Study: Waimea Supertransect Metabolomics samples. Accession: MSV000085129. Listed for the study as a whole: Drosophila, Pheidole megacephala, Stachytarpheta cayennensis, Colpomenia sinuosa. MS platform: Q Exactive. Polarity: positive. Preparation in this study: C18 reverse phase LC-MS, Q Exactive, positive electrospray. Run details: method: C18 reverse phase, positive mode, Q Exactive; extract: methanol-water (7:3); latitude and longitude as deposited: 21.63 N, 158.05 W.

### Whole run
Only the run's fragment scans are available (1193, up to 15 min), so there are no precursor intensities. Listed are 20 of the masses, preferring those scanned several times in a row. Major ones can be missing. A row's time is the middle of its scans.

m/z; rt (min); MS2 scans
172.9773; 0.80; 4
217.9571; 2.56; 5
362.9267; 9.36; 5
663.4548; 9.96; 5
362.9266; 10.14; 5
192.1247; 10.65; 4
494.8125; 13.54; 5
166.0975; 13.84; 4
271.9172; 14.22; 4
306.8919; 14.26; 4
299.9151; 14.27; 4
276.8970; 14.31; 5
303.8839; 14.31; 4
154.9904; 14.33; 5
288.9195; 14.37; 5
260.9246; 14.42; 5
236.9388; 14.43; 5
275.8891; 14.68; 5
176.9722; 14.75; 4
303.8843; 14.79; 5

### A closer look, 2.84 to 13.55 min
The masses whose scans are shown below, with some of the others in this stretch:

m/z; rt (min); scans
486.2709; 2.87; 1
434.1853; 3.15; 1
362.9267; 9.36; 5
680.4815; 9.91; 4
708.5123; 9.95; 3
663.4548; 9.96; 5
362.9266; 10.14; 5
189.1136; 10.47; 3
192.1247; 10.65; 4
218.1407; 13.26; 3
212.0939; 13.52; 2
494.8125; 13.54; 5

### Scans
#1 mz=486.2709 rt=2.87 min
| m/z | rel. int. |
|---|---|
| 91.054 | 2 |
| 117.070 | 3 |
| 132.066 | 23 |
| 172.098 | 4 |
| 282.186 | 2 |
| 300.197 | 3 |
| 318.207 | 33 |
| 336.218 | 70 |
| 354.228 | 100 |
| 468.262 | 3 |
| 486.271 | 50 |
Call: Best ion formula, uncertain: C24H40NO9+.
Peaks:
  486.271 C24H40NO9+ (precursor)
  354.228 C19H32NO5+
  336.218 C19H30NO4+
  318.207 C19H28NO3+
  172.098 C8H14NO3+
  132.066 C5H10NO3+

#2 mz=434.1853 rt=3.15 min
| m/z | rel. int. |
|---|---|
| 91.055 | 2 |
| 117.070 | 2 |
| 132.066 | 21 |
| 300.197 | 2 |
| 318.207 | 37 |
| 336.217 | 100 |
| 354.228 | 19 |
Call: Likely formula C19H31NO8S ([M+H]+, ion C19H32NO8S+).
Peaks:
  354.228 C19H32NO5+
  336.217 C19H30NO4+
  132.066 C5H10NO3+

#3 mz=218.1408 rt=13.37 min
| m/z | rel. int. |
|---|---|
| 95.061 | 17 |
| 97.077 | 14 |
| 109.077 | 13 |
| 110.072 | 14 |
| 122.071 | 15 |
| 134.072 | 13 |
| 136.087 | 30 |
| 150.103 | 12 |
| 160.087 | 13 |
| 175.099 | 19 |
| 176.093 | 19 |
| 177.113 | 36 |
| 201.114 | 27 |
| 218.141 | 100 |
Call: The ion is C11H16N5+. This ion alone may not settle the call.
Peaks:
  218.141 C11H16N5+ (precursor)
  201.114 C11H13N4+
  176.093 C8H10N5+
  175.099 C9H11N4+
  160.087 C9H10N3+
  150.103 C8H12N3+
  136.087 C7H10N3+
  134.072 C7H8N3+
  122.071 C6H8N3+
  110.072 C5H8N3+
  109.077 C6H9N2+
  97.077 C5H9N2+
  95.061 C5H7N2+

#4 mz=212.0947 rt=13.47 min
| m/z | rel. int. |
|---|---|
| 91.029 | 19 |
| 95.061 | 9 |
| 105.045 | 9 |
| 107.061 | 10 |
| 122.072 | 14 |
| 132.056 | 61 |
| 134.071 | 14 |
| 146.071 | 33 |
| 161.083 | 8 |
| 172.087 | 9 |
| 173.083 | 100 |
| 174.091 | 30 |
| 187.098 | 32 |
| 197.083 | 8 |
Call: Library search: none. No formula scored well. Low-mass fragments fit 134.071 C7H8N3+, 132.056 C7H6N3+, 122.072 C6H8N3+, 107.061 C6H7N2+, 105.045 C6H5N2+, 95.061 C5H7N2+, 91.029 C5H3N2+.

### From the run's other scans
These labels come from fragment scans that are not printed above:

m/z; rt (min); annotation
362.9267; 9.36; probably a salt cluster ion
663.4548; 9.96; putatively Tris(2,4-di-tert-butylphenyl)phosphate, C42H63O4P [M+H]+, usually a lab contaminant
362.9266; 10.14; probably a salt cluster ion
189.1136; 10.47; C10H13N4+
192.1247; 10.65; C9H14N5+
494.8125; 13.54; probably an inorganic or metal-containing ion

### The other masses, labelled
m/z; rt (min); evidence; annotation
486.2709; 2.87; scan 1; tentatively C24H40NO9+
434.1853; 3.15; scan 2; probably C19H31NO8S [M+H]+
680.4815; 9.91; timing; probably [M+NH4]+ of the molecule that gives 663.4548 (putatively Tris(2,4-di-tert-butylphenyl)phosphate), usually a lab contaminant
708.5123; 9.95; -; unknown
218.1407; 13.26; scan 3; probably C11H16N5+
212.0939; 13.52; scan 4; unknown

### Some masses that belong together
- At 9.96 min, 2 masses probably come from one molecule, putatively Tris(2,4-di-tert-butylphenyl)phosphate (C42H63O4P), usually a lab contaminant: 663.4548 [M+H]+ and 680.4815 [M+NH4]+.